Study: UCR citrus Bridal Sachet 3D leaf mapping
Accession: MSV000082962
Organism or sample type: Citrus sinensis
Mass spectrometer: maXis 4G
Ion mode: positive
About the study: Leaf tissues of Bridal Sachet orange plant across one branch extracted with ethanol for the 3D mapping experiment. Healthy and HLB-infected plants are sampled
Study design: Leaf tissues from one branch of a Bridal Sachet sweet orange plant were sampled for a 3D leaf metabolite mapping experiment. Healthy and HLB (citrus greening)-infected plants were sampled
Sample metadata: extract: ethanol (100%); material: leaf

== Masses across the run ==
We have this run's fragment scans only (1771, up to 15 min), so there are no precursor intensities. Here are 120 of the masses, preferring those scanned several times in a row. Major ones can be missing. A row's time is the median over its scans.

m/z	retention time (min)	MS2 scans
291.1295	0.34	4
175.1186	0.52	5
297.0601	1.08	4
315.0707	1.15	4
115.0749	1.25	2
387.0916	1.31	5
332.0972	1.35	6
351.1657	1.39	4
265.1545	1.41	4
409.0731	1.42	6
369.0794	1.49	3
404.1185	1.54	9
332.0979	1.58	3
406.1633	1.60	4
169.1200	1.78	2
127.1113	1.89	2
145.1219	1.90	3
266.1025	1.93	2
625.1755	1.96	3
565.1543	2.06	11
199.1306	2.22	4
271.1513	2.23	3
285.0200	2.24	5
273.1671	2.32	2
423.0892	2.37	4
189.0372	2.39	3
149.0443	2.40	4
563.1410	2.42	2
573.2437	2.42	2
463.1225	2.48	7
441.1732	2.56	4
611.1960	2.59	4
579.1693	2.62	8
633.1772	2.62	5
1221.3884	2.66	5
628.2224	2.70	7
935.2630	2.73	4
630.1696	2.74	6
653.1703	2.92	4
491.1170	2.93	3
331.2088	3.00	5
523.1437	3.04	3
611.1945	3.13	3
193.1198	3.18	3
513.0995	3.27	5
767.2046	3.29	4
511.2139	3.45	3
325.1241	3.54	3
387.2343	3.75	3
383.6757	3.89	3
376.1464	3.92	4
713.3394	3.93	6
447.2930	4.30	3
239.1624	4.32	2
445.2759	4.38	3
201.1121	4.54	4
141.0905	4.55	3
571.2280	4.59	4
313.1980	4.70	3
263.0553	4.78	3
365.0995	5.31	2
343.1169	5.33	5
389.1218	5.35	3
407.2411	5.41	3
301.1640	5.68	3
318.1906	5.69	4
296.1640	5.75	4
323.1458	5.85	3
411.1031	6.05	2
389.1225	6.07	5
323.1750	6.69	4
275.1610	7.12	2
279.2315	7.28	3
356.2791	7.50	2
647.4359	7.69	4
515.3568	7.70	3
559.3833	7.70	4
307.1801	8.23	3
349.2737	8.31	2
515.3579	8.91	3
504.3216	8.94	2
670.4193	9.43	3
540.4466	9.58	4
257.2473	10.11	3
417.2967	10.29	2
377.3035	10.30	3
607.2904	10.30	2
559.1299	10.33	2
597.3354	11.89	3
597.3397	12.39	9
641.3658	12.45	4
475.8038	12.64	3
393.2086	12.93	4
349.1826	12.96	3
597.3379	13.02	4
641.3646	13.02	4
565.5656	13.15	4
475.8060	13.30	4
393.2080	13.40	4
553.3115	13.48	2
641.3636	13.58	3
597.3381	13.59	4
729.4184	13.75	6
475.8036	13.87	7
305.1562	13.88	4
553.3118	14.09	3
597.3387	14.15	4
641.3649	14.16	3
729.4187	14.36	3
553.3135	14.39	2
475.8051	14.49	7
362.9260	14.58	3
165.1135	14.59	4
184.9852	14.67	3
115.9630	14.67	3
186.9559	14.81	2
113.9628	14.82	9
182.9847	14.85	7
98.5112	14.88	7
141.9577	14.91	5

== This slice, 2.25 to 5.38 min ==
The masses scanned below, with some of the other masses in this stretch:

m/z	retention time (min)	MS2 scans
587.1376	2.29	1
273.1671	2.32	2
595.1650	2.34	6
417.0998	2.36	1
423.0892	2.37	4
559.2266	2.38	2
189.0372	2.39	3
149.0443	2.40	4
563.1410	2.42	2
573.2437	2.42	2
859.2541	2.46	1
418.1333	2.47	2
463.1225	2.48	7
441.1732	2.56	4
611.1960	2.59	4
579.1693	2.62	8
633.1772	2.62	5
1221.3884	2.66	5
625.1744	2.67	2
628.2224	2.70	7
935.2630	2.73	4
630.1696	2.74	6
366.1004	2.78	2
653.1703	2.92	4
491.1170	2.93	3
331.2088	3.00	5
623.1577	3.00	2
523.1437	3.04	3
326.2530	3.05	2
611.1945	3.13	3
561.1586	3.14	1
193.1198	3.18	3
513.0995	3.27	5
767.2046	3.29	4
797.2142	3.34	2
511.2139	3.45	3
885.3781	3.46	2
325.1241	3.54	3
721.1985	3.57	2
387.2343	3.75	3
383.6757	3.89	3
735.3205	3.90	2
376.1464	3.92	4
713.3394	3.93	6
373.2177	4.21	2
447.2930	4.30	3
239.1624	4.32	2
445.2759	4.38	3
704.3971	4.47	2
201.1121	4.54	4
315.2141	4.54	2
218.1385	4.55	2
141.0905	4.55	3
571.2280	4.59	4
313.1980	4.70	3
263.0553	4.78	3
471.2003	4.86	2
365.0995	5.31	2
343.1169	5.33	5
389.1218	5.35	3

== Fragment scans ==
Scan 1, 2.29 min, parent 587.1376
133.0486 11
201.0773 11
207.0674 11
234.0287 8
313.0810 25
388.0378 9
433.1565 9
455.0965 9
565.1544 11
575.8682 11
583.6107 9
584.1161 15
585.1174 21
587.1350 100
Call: Ion formula probably C26H28NaO14+. Confidence 0.60.

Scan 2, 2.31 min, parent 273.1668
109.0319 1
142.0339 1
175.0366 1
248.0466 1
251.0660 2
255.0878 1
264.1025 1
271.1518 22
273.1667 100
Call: Ion formula probably C12H26NaO5+. This ion alone may not settle the call.

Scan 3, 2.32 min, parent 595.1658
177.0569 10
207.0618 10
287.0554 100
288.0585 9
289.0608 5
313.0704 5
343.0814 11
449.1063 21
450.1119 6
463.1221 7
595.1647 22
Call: Assigned ions: 449.1063 C21H21O11+, 343.0814 C18H15O7+, 287.0554 C15H11O6+. The ion is C27H31O15+. Confidence 1.00. Likely class: Flavonoids.

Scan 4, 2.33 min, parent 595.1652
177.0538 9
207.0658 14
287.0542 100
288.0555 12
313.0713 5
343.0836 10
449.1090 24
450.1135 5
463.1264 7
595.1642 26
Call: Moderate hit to kaempferol-3-O-rutinoside, CC1OC(OCC2OC(Oc3c(-c4ccc(O)cc4)oc4cc(O)cc(O)c4c3=O)C(O)C(O)C2O)C(O)C(O)C1O; C27H30O15 as [M+H]+. The formula is firmer than the structure. Alternative with the same formula: Luteolin 7-rutinoside (CC1OC(OCC2OC(Oc3cc(O)c4c(=O)cc(-c5ccc(O)c(O)c5)oc4c3)C(O)C(O)C2O)C(O)C(O)C1O). (Phenylpropanoids and polyketides / Flavonoids)

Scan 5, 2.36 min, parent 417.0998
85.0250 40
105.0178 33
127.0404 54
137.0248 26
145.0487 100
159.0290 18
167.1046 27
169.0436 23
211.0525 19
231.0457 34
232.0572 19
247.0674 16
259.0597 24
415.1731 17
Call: C17H21O12+; most likely C17H20O12 as [M+H]+. No structure assigned. A better scan would help confirm this. Confidence 0.92.

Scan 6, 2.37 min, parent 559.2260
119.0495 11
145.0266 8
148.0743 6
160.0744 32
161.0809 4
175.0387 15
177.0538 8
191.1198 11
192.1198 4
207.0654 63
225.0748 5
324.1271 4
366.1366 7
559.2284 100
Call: C28H35N2O10+; most likely C28H34N2O10 as [M+H]+. No structure assigned. Confidence 0.77.
Ranked candidates for C28H34N2O10 [M+H]+:
  CNCCc1c[nH]c2ccc(OC3OC(COC(=O)C=Cc4cc(OC)c(O)c(OC)c4)C(O)C(O)C3O)cc12 (in silico) 0.16
  other 0.84

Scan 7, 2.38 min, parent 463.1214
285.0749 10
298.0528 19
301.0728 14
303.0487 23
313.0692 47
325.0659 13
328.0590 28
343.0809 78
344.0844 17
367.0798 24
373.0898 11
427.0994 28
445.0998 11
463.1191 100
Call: The ion is C22H23O11+. Confidence 0.98.

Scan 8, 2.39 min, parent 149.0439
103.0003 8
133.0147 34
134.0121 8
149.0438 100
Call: Ion formula probably C5H9O5+. A better scan would help confirm this.

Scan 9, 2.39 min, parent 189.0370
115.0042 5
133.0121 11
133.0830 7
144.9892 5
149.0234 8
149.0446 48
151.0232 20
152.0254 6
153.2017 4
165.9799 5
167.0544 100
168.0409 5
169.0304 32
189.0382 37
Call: Likely siloxane background ion. Confidence 0.95.

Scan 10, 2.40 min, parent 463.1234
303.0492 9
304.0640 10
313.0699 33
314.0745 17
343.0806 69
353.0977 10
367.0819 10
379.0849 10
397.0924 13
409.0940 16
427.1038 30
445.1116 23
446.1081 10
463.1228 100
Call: The ion is C22H23O11+. Confidence 0.98.

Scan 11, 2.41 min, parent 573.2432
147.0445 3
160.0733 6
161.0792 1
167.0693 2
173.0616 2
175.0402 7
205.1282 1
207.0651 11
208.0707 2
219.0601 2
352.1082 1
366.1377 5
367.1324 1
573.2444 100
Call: C29H37N2O10+; most likely C29H36N2O10 as [M+H]+. No structure assigned. Confidence 0.70.

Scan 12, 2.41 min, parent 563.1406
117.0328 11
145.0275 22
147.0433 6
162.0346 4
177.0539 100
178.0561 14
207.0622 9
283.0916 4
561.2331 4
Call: Ion formula probably C26H27O14+. A better scan would help confirm this. Confidence 0.77.

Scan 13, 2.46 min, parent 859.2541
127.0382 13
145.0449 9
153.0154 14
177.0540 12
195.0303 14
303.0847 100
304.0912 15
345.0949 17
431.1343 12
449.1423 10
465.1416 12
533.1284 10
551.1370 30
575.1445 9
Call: Assigned product ions: 551.1370 C25H27O14+, 345.0949 C18H17O7+, 303.0847 C16H15O6+. C37H47O23+; most likely C37H46O23 as [M+H]+. No structure assigned. Confidence 0.90. Likely class: Flavonoids.

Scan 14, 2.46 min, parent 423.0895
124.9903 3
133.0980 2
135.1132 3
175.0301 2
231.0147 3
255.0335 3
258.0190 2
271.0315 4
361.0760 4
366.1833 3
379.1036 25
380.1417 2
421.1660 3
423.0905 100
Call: Ion formula probably C17H20NaO11+. A better scan would help confirm this.

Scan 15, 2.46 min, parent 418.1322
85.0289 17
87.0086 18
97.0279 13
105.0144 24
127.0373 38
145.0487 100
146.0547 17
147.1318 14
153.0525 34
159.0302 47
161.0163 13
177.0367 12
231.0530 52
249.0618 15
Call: The ion is C17H24NO11+. Confidence 1.00. Likely class: Organooxygen compounds.

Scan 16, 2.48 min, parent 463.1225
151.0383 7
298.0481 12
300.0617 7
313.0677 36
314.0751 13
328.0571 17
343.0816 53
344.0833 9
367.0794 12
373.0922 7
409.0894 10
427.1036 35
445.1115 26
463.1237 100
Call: Peaks explained: 445.1115 C22H21O10+, 427.1036 C22H19O9+, 409.0894 C22H17O8+, 367.0794 C20H15O7+, 343.0816 C18H15O7+, 313.0677 C17H13O6+. The ion is C22H23O11+. Confidence 1.00. Likely class: Flavonoids.

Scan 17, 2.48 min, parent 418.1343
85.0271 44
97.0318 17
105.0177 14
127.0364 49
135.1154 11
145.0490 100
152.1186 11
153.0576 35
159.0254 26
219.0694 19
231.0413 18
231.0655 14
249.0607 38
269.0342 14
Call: Ion formula probably C17H24NO11+. A better scan would help confirm this. Confidence 0.81.

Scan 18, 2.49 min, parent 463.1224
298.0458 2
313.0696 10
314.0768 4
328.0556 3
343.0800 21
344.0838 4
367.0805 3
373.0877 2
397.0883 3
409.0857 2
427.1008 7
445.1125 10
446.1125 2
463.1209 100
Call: The ion is C22H23O11+. Confidence 1.00. Likely class: Flavonoids.

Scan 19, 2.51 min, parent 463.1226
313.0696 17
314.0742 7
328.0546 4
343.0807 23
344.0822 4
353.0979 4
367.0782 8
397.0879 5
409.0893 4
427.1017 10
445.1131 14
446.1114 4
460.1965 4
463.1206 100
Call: Assigned ions: 343.0807 C18H15O7+, 313.0696 C17H13O6+. The ion is C22H23O11+. Confidence 1.00. Likely class: Flavonoids.

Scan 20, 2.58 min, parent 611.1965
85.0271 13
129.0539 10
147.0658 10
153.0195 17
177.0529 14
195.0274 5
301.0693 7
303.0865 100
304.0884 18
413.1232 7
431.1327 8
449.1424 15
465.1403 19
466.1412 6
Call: Losses: C6H10O4 (an anhydro-deoxyhexose) to 465.1403, C6H10O5 (an anhydrohexose) to 449.1424. [M+H]+ of Hesperidin (C28H34O15); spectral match. COc1ccc(C2CC(=O)c3c(O)cc(OC4OC(COC5OC(C)C(O)C(O)C5O)C(O)C(O)C4O)cc3O2)cc1O Could also be 7-[(2-O-alpha-L-Rhamnopyranosyl-beta-D-glucopyranosyl)oxy]-4',5-dihydroxy-3'-methoxyflavanone (COc1cc(C2CC(=O)c3c(O)cc(OC4OC(CO)C(O)C(O)C4OC4OC(C)C(O)C(O)C4O)cc3O2)ccc1O). Belongs to Flavonoids.

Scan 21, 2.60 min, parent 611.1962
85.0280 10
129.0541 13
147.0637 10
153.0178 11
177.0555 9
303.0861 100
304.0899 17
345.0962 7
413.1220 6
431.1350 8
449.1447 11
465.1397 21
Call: [M+H]+, C28H34O15, COc1ccc(C2CC(=O)c3c(O)cc(OC4OC(COC5OC(C)C(O)C(O)C5O)C(O)C(O)C4O)cc3O2)cc1O, Hesperidin [level 2] The isomer 7-[(2-O-alpha-L-Rhamnopyranosyl-beta-D-glucopyranosyl)oxy]-4',5-dihydroxy-3'-methoxyflavanone (COc1cc(C2CC(=O)c3c(O)cc(OC4OC(CO)C(O)C(O)C4OC4OC(C)C(O)C(O)C4O)cc3O2)ccc1O) fits about as well. (Phenylpropanoids and polyketides / Flavonoids)

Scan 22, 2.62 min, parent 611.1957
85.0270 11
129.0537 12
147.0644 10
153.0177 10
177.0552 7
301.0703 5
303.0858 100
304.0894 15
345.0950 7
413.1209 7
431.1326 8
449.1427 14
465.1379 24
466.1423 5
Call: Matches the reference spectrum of Hesperidin. Formula C28H34O15, ion [M+H]+, structure O1C(C)C(O)C(O)C(O)C1OCC1OC(Oc2cc(O)c3c(c2)OC(c2ccc(OC)c(O)c2)CC3=O)C(O)C(O)C1O. The spectrum does not separate it from Neohesperidin (COc1ccc(C2CC(=O)c3c(O)cc(OC4OC(CO)C(O)C(O)C4OC4OC(C)C(O)C(O)C4O)cc3O2)cc1O). (Phenylpropanoids and polyketides > Flavonoids)

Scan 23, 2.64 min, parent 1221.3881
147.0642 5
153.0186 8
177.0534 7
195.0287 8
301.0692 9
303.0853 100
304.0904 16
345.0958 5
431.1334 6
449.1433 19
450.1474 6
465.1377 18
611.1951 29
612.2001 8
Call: Appears at about the same time as scan 20, and together they fit one molecule, C28H34O15, as [M+H]+ there and [2M+H]+ here. That would make the ion C56H69O30+.

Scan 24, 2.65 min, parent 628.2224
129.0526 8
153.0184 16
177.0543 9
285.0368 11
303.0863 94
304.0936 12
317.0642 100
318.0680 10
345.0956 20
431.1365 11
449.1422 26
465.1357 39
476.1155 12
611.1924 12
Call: [M+NH4]+ of C28H34O15: Hesperidin, COc1ccc(C2CC(=O)c3c(O)cc(OC4OC(COC5OC(C)C(O)C(O)C5O)C(O)C(O)C4O)cc3O2)cc1O, or an isomer much like it. Confidence 0.95.
Ranked candidates for C28H34O15 [M+NH4]+:
  Hesperidin, COc1ccc(C2CC(=O)c3c(O)cc(OC4OC(COC5OC(C)C(O)C(O)C5O)C(O)C(O)C4O)cc3O2)cc1O 0.19
  Neohesperidin, COc1ccc(C2CC(=O)c3c(O)cc(OC4OC(CO)C(O)C(O)C4OC4OC(C)C(O)C(O)C4O)cc3O2)cc1O 0.04
  other 0.77

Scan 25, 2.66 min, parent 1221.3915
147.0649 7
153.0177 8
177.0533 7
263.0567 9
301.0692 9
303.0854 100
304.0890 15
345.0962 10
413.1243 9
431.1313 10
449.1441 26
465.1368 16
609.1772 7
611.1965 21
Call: Appears at about the same time as scan 20, and the two masses fit one molecule, C28H34O15, as [M+H]+ there and [2M+H]+ here. The ion is then C56H69O30+.

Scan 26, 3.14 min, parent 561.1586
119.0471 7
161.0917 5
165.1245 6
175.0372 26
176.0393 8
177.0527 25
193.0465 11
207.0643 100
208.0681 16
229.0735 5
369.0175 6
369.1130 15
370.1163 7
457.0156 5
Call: C27H29O13+; most likely C27H28O13 as [M+H]+. No structure assigned. Confidence 0.81.
Ranked candidates for C27H28O13 [M+H]+:
  5-O-caffeoyl-4-O-sinapoylquinic acid, COc1cc(C=CC(=O)OC2C(O)CC(O)(C(=O)O)CC2OC(=O)C=Cc2ccc(O)c(O)c2)cc(OC)c1O 0.14
  COc1cc(C=CC(=O)OC2(C(=O)O)CC(O)C(O)C(OC(=O)C=Cc3ccc(O)c(O)c3)C2)cc(OC)c1O 0.07
  other 0.79

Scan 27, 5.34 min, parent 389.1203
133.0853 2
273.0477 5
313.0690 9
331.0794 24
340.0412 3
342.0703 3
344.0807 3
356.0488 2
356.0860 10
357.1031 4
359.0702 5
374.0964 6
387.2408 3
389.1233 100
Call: Assigned product ions: 331.0794 C17H15O7+, 313.0690 C17H13O6+. [M+H]+ of C20H20O8; a weak lead is Artemetin, COc1ccc(-c2oc3cc(OC)c(OC)c(O)c3c(=O)c2OC)cc1OC or something close to it. Confidence 0.55. Likely class: Flavonoids.
Ranked candidates for C20H20O8 [M+H]+:
  Artemetin, COc1ccc(-c2oc3cc(OC)c(OC)c(O)c3c(=O)c2OC)cc1OC 0.25
  4'-Hydroxy-3,5,6,7,3'-pentamethoxyflavone, COc1cc(-c2oc3cc(OC)c(OC)c(OC)c3c(=O)c2OC)ccc1O 0.04
  other 0.71

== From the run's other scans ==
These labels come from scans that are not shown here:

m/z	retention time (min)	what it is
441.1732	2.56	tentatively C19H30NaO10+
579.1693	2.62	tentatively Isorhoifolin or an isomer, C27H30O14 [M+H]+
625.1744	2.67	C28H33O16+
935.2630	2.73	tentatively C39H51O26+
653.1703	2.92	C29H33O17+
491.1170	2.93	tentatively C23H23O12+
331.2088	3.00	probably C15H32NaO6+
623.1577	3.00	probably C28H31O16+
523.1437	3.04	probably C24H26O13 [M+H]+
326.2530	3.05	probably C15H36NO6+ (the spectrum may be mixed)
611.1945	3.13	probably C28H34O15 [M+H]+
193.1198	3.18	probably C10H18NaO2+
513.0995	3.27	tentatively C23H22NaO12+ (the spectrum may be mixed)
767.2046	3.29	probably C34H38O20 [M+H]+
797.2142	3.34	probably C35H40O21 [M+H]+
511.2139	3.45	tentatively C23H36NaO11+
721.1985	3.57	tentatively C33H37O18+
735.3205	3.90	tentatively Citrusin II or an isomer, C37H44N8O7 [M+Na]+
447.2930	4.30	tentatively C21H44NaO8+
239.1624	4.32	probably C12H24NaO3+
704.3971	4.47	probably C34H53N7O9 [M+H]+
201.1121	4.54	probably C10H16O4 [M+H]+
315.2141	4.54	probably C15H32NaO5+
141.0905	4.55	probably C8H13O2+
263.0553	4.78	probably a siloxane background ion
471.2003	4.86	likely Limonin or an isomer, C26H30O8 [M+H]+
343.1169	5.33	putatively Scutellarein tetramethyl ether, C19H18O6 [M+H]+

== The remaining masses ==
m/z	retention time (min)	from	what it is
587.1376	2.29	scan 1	tentatively C26H28NaO14+
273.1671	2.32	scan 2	tentatively C12H26NaO5+
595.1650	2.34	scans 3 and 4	tentatively kaempferol-3-O-rutinoside or an isomer, C27H30O15 [M+H]+
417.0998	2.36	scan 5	probably C17H20O12 [M+H]+
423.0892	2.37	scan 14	tentatively C17H20NaO11+
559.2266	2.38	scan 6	probably C28H34N2O10 [M+H]+
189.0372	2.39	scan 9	probably a siloxane background ion
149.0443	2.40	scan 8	tentatively C5H9O5+
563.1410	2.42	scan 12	tentatively C26H27O14+
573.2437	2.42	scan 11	probably C29H36N2O10 [M+H]+
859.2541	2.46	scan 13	probably C37H46O23 [M+H]+
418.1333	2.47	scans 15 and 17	C17H24NO11+
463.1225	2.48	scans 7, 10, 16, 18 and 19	C22H23O11+
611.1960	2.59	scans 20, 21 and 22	putatively Hesperidin or an isomer, C28H34O15 [M+H]+
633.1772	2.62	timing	probably [M+Na]+ of the molecule that gives 611.1960 (putatively Hesperidin or an isomer)
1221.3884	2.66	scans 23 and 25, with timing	probably [2M+H]+ of the molecule that gives 611.1960 (putatively Hesperidin or an isomer)
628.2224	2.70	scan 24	Hesperidin or an isomer, C28H34O15 [M+NH4]+
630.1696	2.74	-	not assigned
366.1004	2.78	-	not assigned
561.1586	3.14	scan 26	probably C27H28O13 [M+H]+
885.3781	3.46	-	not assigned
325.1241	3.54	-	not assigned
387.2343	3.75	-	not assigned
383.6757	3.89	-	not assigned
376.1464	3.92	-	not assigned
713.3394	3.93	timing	probably [M+H]+ of the molecule that gives 735.3205 (tentatively Citrusin II or an isomer)
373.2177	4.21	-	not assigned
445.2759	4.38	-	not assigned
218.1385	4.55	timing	probably [M+NH4]+ of the molecule that gives 201.1121 (C10H16O4)
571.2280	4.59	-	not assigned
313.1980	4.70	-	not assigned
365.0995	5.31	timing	probably [M+Na]+ of the molecule that gives 343.1169 (putatively Scutellarein tetramethyl ether)
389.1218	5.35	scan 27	tentatively Artemetin or an isomer, C20H20O8 [M+H]+

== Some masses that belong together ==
- At 2.59 min, 3 masses probably come from one molecule, putatively Hesperidin or an isomer (C28H34O15): 611.1960 [M+H]+, 633.1772 [M+Na]+ and 1221.3884 [2M+H]+.
- At 3.90 min, 2 masses probably come from one molecule, tentatively Citrusin II or an isomer (C37H44N8O7): 735.3205 [M+Na]+ and 713.3394 [M+H]+.
- At 4.54 min, 2 masses probably come from one molecule, C10H16O4: 201.1121 [M+H]+ and 218.1385 [M+NH4]+.
- At 5.33 min, 2 masses probably come from one molecule, putatively Scutellarein tetramethyl ether (C19H18O6): 343.1169 [M+H]+ and 365.0995 [M+Na]+.